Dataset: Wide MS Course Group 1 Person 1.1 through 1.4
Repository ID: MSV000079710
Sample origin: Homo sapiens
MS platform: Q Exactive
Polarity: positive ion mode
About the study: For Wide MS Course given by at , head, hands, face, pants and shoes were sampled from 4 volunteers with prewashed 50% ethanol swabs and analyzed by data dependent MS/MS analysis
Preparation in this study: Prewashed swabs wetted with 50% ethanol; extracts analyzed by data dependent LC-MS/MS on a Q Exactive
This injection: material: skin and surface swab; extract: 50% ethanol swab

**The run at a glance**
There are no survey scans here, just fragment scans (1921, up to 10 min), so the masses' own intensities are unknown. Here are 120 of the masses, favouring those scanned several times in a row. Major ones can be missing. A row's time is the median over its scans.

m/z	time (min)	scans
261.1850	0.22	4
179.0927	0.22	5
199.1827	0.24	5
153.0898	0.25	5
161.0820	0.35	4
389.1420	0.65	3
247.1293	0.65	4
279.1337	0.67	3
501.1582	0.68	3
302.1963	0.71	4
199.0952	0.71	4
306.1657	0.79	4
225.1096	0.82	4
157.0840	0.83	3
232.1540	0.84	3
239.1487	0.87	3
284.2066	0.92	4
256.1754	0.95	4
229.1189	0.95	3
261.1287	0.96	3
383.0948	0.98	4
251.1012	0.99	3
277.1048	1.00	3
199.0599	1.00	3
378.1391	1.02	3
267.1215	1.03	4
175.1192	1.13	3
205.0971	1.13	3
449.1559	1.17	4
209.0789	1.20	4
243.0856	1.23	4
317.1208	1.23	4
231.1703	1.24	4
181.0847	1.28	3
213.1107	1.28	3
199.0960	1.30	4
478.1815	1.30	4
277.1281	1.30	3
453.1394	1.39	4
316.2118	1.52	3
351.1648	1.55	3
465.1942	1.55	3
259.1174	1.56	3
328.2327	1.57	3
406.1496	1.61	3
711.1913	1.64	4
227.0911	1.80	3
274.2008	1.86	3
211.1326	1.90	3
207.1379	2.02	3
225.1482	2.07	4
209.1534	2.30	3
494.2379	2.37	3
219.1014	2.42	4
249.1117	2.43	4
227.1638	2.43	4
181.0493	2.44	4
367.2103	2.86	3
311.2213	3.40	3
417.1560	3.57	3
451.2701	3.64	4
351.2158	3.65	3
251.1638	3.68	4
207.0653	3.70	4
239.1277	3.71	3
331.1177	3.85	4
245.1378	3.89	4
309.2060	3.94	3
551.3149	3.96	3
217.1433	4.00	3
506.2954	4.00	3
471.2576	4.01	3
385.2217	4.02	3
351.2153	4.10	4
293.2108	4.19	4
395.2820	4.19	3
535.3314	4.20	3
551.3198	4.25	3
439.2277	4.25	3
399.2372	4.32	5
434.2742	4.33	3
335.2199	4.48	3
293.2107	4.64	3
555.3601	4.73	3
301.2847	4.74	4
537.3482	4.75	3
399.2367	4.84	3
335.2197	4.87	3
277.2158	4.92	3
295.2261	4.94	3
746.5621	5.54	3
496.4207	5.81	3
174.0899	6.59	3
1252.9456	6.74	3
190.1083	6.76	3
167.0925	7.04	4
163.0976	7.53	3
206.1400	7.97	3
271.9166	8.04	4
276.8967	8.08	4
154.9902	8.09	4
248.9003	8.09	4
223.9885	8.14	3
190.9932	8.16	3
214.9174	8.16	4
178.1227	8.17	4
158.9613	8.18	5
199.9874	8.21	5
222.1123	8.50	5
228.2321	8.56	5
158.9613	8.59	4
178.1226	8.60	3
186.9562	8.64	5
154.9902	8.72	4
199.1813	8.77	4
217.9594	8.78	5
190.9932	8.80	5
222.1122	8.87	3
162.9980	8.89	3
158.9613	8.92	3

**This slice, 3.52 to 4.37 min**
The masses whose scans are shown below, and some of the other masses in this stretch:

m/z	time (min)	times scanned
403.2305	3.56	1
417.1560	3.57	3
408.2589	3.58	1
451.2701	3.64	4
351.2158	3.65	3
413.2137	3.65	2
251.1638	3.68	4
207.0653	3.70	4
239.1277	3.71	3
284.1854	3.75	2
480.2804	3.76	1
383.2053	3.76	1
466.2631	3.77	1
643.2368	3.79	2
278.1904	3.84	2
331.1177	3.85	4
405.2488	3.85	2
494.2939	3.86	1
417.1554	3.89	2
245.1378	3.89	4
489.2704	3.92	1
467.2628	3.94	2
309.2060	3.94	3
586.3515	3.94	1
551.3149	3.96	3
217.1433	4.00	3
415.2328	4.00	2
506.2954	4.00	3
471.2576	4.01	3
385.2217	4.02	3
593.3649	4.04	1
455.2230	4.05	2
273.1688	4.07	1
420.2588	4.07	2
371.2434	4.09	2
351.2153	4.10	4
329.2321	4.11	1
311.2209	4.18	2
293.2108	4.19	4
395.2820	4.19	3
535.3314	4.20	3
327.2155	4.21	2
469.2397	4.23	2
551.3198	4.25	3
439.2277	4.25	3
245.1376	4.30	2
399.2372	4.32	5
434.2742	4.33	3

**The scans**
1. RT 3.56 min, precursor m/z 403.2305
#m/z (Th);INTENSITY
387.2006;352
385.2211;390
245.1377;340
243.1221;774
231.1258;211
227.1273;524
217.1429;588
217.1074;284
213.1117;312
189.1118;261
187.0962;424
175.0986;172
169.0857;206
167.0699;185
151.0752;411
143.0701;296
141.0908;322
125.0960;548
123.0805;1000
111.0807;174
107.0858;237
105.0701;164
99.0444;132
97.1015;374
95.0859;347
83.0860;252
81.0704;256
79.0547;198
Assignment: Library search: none. Formula: undetermined. Precursor loses H2O to 385.2211. By mass alone: 143.0701 C7H11O3+, 141.0908 C8H13O2+, 125.0960 C8H13O+, 123.0805 C8H11O+, 111.0807 C7H11O+, 107.0858 C8H11+, 105.0701 C8H9+, 99.0444 C5H7O2+, 97.1015 C7H13+, 95.0859 C7H11+, 83.0860 C6H11+, 81.0704 C6H9+, 79.0547 C6H7+.

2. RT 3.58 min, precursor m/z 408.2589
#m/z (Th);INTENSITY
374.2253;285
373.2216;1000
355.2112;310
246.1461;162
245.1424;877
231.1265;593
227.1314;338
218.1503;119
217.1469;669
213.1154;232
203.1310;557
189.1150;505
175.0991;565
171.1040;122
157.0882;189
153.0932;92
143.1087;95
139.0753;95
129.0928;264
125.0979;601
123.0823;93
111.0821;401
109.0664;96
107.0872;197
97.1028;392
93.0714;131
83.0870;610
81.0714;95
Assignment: Ion formula probably C19H38NO8+. This ion alone may not settle the call.

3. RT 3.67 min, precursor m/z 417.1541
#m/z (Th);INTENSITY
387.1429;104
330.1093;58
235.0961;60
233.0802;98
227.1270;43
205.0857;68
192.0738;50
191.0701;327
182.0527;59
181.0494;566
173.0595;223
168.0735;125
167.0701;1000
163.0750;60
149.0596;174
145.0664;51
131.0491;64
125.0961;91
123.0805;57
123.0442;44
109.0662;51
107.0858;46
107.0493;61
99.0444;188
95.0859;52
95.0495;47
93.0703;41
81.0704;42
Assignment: Composition C22H25O8+; not identified further.
Peaks: m/z 81.0704 C6H9+ | m/z 93.0703 C7H9+ | m/z 95.0495 C6H7O+ | m/z 95.0859 C7H11+ | m/z 99.0444 C5H7O2+ | m/z 107.0493 C7H7O+ | m/z 107.0858 C8H11+ | m/z 123.0442 C7H7O2+ | m/z 123.0805 C8H11O+ | m/z 125.0961 C8H13O+ | m/z 131.0491 C9H7O+ | m/z 149.0596 C9H9O2+ | m/z 163.0750 C10H11O2+ | m/z 167.0701 C9H11O3+ | m/z 173.0595 C11H9O2+ | m/z 181.0494 C9H9O4+ | m/z 191.0701 C11H11O3+ | m/z 205.0857 C12H13O3+ | m/z 227.1270 C12H19O4+ | m/z 233.0802 C13H13O4+ | m/z 235.0961 C13H15O4+ | m/z 387.1429 C21H23O7+ loss of CH2O

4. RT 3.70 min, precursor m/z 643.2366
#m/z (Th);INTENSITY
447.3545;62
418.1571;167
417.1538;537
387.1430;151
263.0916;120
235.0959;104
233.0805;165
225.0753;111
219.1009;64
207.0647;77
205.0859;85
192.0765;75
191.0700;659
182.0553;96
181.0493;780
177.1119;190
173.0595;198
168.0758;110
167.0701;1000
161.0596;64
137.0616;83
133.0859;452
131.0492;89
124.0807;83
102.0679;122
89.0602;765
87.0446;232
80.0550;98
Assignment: Likely formula C33H38O13 ([M+H]+, ion C33H39O13+).
Peaks: m/z 87.0446 C4H7O2+ | m/z 89.0602 C4H9O2+ | m/z 131.0492 C9H7O+ | m/z 133.0859 C6H13O3+ | m/z 161.0596 C10H9O2+ | m/z 167.0701 C9H11O3+ | m/z 173.0595 C11H9O2+ | m/z 177.1119 C8H17O4+ | m/z 181.0493 C9H9O4+ | m/z 191.0700 C11H11O3+ | m/z 205.0859 C12H13O3+ | m/z 207.0647 C11H11O4+ | m/z 219.1009 C13H15O3+ | m/z 225.0753 C11H13O5+ | m/z 233.0805 C13H13O4+ | m/z 235.0959 C13H15O4+ | m/z 263.0916 C14H15O5+ | m/z 387.1430 C21H23O7+ | m/z 417.1538 C22H25O8+

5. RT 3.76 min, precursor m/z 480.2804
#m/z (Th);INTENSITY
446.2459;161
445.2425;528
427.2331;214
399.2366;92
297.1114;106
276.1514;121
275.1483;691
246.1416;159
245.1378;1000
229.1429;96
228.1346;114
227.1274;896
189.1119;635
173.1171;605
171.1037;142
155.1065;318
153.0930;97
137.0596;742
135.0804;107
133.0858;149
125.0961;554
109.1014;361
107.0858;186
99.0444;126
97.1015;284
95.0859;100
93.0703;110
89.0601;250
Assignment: Ion formula probably C22H42NO10+.
Peaks: m/z 89.0601 C4H9O2+ | m/z 93.0703 C7H9+ | m/z 95.0859 C7H11+ | m/z 97.1015 C7H13+ | m/z 99.0444 C5H7O2+ | m/z 107.0858 C8H11+ | m/z 109.1014 C8H13+ | m/z 125.0961 C8H13O+ | m/z 133.0858 C6H13O3+ | m/z 135.0804 C9H11O+ | m/z 137.0596 C8H9O2+ | m/z 155.1065 C9H15O2+ | m/z 171.1037 C12H13N+• | m/z 173.1171 C9H17O3+ | m/z 189.1119 C9H17O4+ | m/z 227.1274 C12H19O4+ | m/z 229.1429 C12H21O4+ | m/z 245.1378 C12H21O5+ | m/z 275.1483 C13H23O6+ | m/z 399.2366 C21H35O7+ | m/z 427.2331 C22H35O8+ loss of 2 H2O + NH3 | m/z 445.2425 C22H37O9+ loss of H2O + NH3

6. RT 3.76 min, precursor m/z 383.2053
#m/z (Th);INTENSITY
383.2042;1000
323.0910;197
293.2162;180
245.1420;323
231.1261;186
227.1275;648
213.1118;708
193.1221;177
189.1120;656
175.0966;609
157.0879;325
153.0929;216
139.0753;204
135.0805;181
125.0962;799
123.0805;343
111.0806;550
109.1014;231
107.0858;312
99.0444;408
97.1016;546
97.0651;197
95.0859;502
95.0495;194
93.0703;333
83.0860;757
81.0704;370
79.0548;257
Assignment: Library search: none. Tentative formulas, best first: C20H31O7+ 0.50. By mass alone: 135.0805 C9H11O+, 125.0962 C8H13O+, 123.0805 C8H11O+, 111.0806 C7H11O+, 109.1014 C8H13+, 107.0858 C8H11+, 99.0444 C5H7O2+, 97.1016 C7H13+, 97.0651 C6H9O+, 95.0859 C7H11+, 95.0495 C6H7O+, 93.0703 C7H9+, 83.0860 C6H11+, 81.0704 C6H9+, 79.0548 C6H7+.

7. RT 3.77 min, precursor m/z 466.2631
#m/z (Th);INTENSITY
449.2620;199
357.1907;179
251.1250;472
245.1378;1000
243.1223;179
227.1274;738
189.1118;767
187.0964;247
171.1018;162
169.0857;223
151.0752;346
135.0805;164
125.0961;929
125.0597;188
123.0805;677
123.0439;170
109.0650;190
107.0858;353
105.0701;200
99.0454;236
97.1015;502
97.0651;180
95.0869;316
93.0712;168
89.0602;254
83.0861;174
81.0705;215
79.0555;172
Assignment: Ion formula probably C21H40NO10+. This ion alone may not settle the call.
Peaks: m/z 81.0705 C6H9+ | m/z 83.0861 C6H11+ | m/z 89.0602 C4H9O2+ | m/z 97.0651 C6H9O+ | m/z 97.1015 C7H13+ | m/z 105.0701 C8H9+ | m/z 107.0858 C8H11+ | m/z 109.0650 C7H9O+ | m/z 123.0439 C7H7O2+ | m/z 123.0805 C8H11O+ | m/z 125.0597 C7H9O2+ | m/z 125.0961 C8H13O+ | m/z 135.0805 C9H11O+ | m/z 151.0752 C9H11O2+ | m/z 169.0857 C9H13O3+ | m/z 171.1018 C9H15O3+ | m/z 187.0964 C9H15O4+ | m/z 189.1118 C9H17O4+ | m/z 227.1274 C12H19O4+ | m/z 243.1223 C12H19O5+ | m/z 245.1378 C12H21O5+ | m/z 357.1907 C18H29O7+

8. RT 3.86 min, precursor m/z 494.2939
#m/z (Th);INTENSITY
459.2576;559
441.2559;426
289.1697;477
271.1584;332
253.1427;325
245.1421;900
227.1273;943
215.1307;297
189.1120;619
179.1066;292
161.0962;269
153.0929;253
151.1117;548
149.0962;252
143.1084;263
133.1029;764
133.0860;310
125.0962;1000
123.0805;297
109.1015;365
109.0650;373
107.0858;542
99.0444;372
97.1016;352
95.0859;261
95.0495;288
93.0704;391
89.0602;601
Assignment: Composition C23H44NO10+; not identified further.
Peaks: m/z 89.0602 C4H9O2+ | m/z 93.0704 C7H9+ | m/z 95.0495 C6H7O+ | m/z 95.0859 C7H11+ | m/z 97.1016 C7H13+ | m/z 99.0444 C5H7O2+ | m/z 107.0858 C8H11+ | m/z 109.0650 C7H9O+ | m/z 109.1015 C8H13+ | m/z 123.0805 C8H11O+ | m/z 125.0962 C8H13O+ | m/z 133.0860 C6H13O3+ | m/z 149.0962 C10H13O+ | m/z 151.1117 C10H15O+ | m/z 161.0962 C11H13O+ | m/z 179.1066 C11H15O2+ | m/z 189.1120 C9H17O4+ | m/z 215.1307 C14H17NO+• | m/z 227.1273 C12H19O4+ | m/z 253.1427 C14H21O4+ | m/z 459.2576 C23H39O9+ loss of H2O + NH3

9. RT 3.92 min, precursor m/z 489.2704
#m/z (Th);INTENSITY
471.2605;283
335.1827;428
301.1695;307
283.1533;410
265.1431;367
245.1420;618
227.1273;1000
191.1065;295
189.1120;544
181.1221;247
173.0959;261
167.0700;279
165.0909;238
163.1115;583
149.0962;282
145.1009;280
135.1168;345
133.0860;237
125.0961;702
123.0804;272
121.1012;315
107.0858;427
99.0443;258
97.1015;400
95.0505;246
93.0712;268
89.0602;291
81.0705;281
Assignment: Composition C24H41O10+; not identified further.
Peaks: m/z 81.0705 C6H9+ | m/z 89.0602 C4H9O2+ | m/z 97.1015 C7H13+ | m/z 99.0443 C5H7O2+ | m/z 107.0858 C8H11+ | m/z 121.1012 C9H13+ | m/z 123.0804 C8H11O+ | m/z 125.0961 C8H13O+ | m/z 133.0860 C6H13O3+ | m/z 135.1168 C10H15+ | m/z 145.1009 C11H13+ | m/z 149.0962 C10H13O+ | m/z 163.1115 C11H15O+ | m/z 165.0909 C10H13O2+ | m/z 167.0700 C9H11O3+ | m/z 173.0959 C12H13O+ | m/z 181.1221 C11H17O2+ | m/z 189.1120 C9H17O4+ | m/z 191.1065 C12H15O2+ | m/z 227.1273 C12H19O4+ | m/z 265.1431 C15H21O4+ | m/z 283.1533 C15H23O5+ | m/z 471.2605 C24H39O9+ loss of H2O

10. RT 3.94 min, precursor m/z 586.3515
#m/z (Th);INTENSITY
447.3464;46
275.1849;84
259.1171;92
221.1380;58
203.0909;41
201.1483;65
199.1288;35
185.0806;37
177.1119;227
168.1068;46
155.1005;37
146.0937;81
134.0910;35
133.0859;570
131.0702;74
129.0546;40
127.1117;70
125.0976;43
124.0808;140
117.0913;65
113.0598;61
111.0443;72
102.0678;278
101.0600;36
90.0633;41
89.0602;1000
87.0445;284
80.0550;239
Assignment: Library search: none. Formula: undetermined. By mass alone: 133.0859 C6H13O3+, 131.0702 C6H11O3+, 127.1117 C8H15O+, 117.0913 C6H13O2+, 113.0598 C6H9O2+, 111.0443 C6H7O2+, 89.0602 C4H9O2+, 87.0445 C4H7O2+. Possible markers: 133.0859 (polyethylene glycol unit), 89.0602 (polyethylene glycol unit).

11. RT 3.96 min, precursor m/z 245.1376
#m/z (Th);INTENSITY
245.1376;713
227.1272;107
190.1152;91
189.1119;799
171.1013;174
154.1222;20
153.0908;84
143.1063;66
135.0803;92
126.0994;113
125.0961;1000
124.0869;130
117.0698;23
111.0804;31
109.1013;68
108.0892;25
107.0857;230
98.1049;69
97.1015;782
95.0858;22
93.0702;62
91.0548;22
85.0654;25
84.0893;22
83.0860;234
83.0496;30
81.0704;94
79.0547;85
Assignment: Level 3: related to the [M+H]+ ion of Diethyl 2-methyl-3-oxosuccinate, CCOC(=O)C(=O)C(C)C(=O)OCC, with +C3H6 (+42.0470 Da). (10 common, 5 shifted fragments) So [M+H]+ of C12H20O5. The scaffold is a hypothesis.
Peaks: m/z 79.0547 C6H7+ | m/z 81.0704 C6H9+ | m/z 83.0860 C6H11+ | m/z 93.0702 C7H9+ | m/z 97.1015 C7H13+ | m/z 107.0857 C8H11+ | m/z 109.1013 C8H13+ | m/z 111.0804 C7H11O+ | m/z 125.0961 C8H13O+ | m/z 135.0803 C9H11O+ | m/z 153.0908 C9H13O2+ loss of C3H8O3 | m/z 171.1013 C9H15O3+ loss of C3H6O2 | m/z 189.1119 C9H17O4+ loss of C3H4O | m/z 245.1376 C12H21O5+ (precursor)

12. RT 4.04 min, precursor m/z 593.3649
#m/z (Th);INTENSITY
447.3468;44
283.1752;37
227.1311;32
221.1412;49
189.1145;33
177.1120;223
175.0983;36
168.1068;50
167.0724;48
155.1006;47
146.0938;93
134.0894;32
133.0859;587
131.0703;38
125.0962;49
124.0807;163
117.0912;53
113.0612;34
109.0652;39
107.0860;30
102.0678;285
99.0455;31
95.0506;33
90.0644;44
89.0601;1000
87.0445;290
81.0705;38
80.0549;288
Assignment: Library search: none. Formula: undetermined. By mass alone: 133.0859 C6H13O3+, 117.0912 C6H13O2+, 89.0601 C4H9O2+, 87.0445 C4H7O2+. Possible markers: 133.0859 (polyethylene glycol unit), 89.0601 (polyethylene glycol unit).

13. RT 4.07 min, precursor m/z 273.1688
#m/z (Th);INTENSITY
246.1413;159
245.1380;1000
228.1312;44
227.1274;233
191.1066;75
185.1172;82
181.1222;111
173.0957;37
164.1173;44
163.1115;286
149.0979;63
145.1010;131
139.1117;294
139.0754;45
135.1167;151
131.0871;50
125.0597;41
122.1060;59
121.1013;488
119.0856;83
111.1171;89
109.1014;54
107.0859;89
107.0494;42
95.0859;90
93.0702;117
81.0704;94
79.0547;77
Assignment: Likely formula C14H24O5 ([M+H]+, ion C14H25O5+).
Peaks: m/z 79.0547 C6H7+ | m/z 81.0704 C6H9+ | m/z 93.0702 C7H9+ | m/z 95.0859 C7H11+ | m/z 107.0494 C7H7O+ | m/z 107.0859 C8H11+ | m/z 109.1014 C8H13+ | m/z 111.1171 C8H15+ | m/z 119.0856 C9H11+ | m/z 121.1013 C9H13+ | m/z 125.0597 C7H9O2+ | m/z 135.1167 C10H15+ | m/z 139.0754 C8H11O2+ | m/z 139.1117 C9H15O+ | m/z 145.1010 C11H13+ | m/z 163.1115 C11H15O+ | m/z 181.1222 C11H17O2+ loss of C3H8O3 | m/z 185.1172 C10H17O3+ loss of C4H8O2 | m/z 191.1066 C12H15O2+ | m/z 227.1274 C12H19O4+ loss of C2H6O | m/z 245.1380 C12H21O5+ loss of C2H4

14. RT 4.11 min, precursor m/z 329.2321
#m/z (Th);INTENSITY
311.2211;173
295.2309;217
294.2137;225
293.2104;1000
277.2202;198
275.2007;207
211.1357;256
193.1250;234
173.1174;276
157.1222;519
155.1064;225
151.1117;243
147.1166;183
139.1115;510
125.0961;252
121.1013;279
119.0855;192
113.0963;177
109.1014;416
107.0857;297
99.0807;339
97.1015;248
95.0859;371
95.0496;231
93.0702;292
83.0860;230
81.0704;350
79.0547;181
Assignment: Composition C18H33O5+; not identified further.
Peaks: m/z 79.0547 C6H7+ | m/z 81.0704 C6H9+ | m/z 83.0860 C6H11+ | m/z 93.0702 C7H9+ | m/z 95.0496 C6H7O+ | m/z 95.0859 C7H11+ | m/z 97.1015 C7H13+ | m/z 99.0807 C6H11O+ | m/z 107.0857 C8H11+ | m/z 109.1014 C8H13+ | m/z 113.0963 C7H13O+ | m/z 119.0855 C9H11+ | m/z 121.1013 C9H13+ | m/z 125.0961 C8H13O+ | m/z 139.1115 C9H15O+ | m/z 147.1166 C11H15+ | m/z 151.1117 C10H15O+ | m/z 155.1064 C9H15O2+ | m/z 157.1222 C9H17O2+ | m/z 173.1174 C9H17O3+ | m/z 275.2007 C18H27O2+ loss of 3 H2O | m/z 293.2104 C18H29O3+ loss of 2 H2O | m/z 311.2211 C18H31O4+ loss of H2O

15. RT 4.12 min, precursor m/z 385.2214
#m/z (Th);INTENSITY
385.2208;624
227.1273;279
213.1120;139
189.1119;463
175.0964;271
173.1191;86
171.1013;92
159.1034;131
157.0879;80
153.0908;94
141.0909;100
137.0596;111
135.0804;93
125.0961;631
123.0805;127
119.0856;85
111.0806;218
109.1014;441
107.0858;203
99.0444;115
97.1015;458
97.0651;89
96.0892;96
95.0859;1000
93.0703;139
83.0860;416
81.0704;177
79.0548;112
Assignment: Composition C20H33O7+; not identified further. This ion alone may not settle the call.
Peaks: m/z 79.0548 C6H7+ | m/z 81.0704 C6H9+ | m/z 83.0860 C6H11+ | m/z 93.0703 C7H9+ | m/z 95.0859 C7H11+ | m/z 97.0651 C6H9O+ | m/z 97.1015 C7H13+ | m/z 99.0444 C5H7O2+ | m/z 107.0858 C8H11+ | m/z 109.1014 C8H13+ | m/z 111.0806 C7H11O+ | m/z 119.0856 C9H11+ | m/z 123.0805 C8H11O+ | m/z 125.0961 C8H13O+ | m/z 135.0804 C9H11O+ | m/z 137.0596 C8H9O2+ | m/z 141.0909 C8H13O2+ | m/z 153.0908 C9H13O2+ | m/z 171.1013 C9H15O3+ | m/z 175.0964 C8H15O4+ | m/z 189.1119 C9H17O4+ | m/z 213.1120 C11H17O4+ | m/z 227.1273 C12H19O4+ | m/z 385.2208 C20H33O7+ (precursor)

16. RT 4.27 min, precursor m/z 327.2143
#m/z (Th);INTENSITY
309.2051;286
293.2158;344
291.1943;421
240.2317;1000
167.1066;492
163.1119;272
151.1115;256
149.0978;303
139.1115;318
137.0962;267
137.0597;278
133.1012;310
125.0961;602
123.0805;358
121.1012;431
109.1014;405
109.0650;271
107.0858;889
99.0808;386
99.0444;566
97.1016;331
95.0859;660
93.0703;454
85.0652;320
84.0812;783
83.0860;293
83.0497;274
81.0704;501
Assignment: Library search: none. Formula: undetermined. Precursor loses H2O to 309.2051, 2 H2O to 291.1943. By mass alone: 151.1115 C10H15O+, 133.1012 C10H13+, 125.0961 C8H13O+, 123.0805 C8H11O+, 121.1012 C9H13+, 109.1014 C8H13+, 109.0650 C7H9O+, 107.0858 C8H11+, 99.0808 C6H11O+, 99.0444 C5H7O2+, 97.1016 C7H13+, 95.0859 C7H11+, 93.0703 C7H9+, 85.0652 C5H9O+, 84.0812 C5H10N+, 83.0860 C6H11+, 83.0497 C5H7O+, 81.0704 C6H9+. Possible markers: 84.0812 (lysine or pipecolate immonium).

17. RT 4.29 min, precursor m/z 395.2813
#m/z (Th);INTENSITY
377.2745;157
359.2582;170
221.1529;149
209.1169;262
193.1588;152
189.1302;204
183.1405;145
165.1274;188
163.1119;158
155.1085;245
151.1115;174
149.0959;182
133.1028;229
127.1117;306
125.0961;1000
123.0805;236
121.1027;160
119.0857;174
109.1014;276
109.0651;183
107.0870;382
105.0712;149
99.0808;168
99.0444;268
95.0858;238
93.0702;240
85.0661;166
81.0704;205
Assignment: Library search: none. Formula: undetermined. By mass alone: 165.1274 C11H17O+, 163.1119 C11H15O+, 151.1115 C10H15O+, 149.0959 C10H13O+, 127.1117 C8H15O+, 125.0961 C8H13O+, 123.0805 C8H11O+, 119.0857 C9H11+, 109.1014 C8H13+, 109.0651 C7H9O+, 99.0808 C6H11O+, 99.0444 C5H7O2+, 95.0858 C7H11+, 93.0702 C7H9+, 81.0704 C6H9+.

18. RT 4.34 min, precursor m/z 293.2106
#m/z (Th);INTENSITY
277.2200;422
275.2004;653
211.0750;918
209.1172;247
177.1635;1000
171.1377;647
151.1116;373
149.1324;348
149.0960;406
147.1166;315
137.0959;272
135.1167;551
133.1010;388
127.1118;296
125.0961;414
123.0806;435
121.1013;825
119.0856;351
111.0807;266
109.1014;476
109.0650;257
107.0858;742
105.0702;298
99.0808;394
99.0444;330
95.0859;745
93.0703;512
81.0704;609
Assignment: Likely formula C18H28O3 ([M+H]+, ion C18H29O3+).
Peaks: m/z 81.0704 C6H9+ | m/z 93.0703 C7H9+ | m/z 95.0859 C7H11+ | m/z 99.0444 C5H7O2+ | m/z 99.0808 C6H11O+ | m/z 105.0702 C8H9+ | m/z 107.0858 C8H11+ | m/z 109.0650 C7H9O+ | m/z 109.1014 C8H13+ | m/z 111.0807 C7H11O+ | m/z 119.0856 C9H11+ | m/z 121.1013 C9H13+ | m/z 123.0806 C8H11O+ | m/z 125.0961 C8H13O+ | m/z 127.1118 C8H15O+ | m/z 133.1010 C10H13+ | m/z 135.1167 C10H15+ | m/z 137.0959 C9H13O+ | m/z 147.1166 C11H15+ | m/z 149.0960 C10H13O+ | m/z 149.1324 C11H17+ | m/z 151.1116 C10H15O+ | m/z 171.1377 C10H19O2+ | m/z 177.1635 C13H21+ | m/z 209.1172 C12H17O3+ loss of C6H12 | m/z 275.2004 C18H27O2+ loss of H2O

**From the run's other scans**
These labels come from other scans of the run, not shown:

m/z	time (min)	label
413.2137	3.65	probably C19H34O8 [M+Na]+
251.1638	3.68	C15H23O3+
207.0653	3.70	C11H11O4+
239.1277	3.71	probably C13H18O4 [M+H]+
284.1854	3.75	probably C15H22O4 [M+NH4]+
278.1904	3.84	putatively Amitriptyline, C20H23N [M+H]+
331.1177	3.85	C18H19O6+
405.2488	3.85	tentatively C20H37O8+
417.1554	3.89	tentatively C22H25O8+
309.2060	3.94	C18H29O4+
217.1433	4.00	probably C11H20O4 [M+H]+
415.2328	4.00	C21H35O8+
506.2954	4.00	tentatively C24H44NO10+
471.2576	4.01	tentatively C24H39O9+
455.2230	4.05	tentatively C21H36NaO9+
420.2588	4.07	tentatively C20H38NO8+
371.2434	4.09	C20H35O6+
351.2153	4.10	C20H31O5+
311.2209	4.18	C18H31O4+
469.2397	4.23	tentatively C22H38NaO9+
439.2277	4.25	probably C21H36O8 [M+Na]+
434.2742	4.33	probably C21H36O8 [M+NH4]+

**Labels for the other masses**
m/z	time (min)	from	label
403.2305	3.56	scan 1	not assigned
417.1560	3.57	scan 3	C22H25O8+
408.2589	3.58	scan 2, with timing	probably [M+NH4]+ of the molecule that gives 413.2137 (C19H34O8)
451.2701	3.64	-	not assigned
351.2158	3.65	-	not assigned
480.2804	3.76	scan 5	tentatively C22H42NO10+
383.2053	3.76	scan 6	not assigned
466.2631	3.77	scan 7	tentatively C21H40NO10+
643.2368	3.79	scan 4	probably C33H38O13 [M+H]+
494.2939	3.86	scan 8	C23H44NO10+
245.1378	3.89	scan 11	probably C12H20O5 [M+H]+
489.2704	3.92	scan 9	C24H41O10+
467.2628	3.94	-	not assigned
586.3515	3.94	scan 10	not assigned
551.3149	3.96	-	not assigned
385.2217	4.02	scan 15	probably C20H33O7+
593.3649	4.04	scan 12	not assigned
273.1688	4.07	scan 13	probably C14H24O5 [M+H]+
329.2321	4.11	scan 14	C18H33O5+
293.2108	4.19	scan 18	probably C18H28O3 [M+H]+
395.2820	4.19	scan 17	not assigned
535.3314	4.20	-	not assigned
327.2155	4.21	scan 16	not assigned
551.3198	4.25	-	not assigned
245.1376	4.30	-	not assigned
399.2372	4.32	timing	probably [M+H-H2O]+ of the molecule that gives 434.2742 (C21H36O8)

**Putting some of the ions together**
- At 3.65 min, 2 masses probably come from one molecule, C19H34O8: 413.2137 [M+Na]+ and 408.2589 [M+NH4]+.
- At 4.33 min, 2 masses probably come from one molecule, C21H36O8: 434.2742 [M+NH4]+ and 399.2372 [M+H-H2O]+.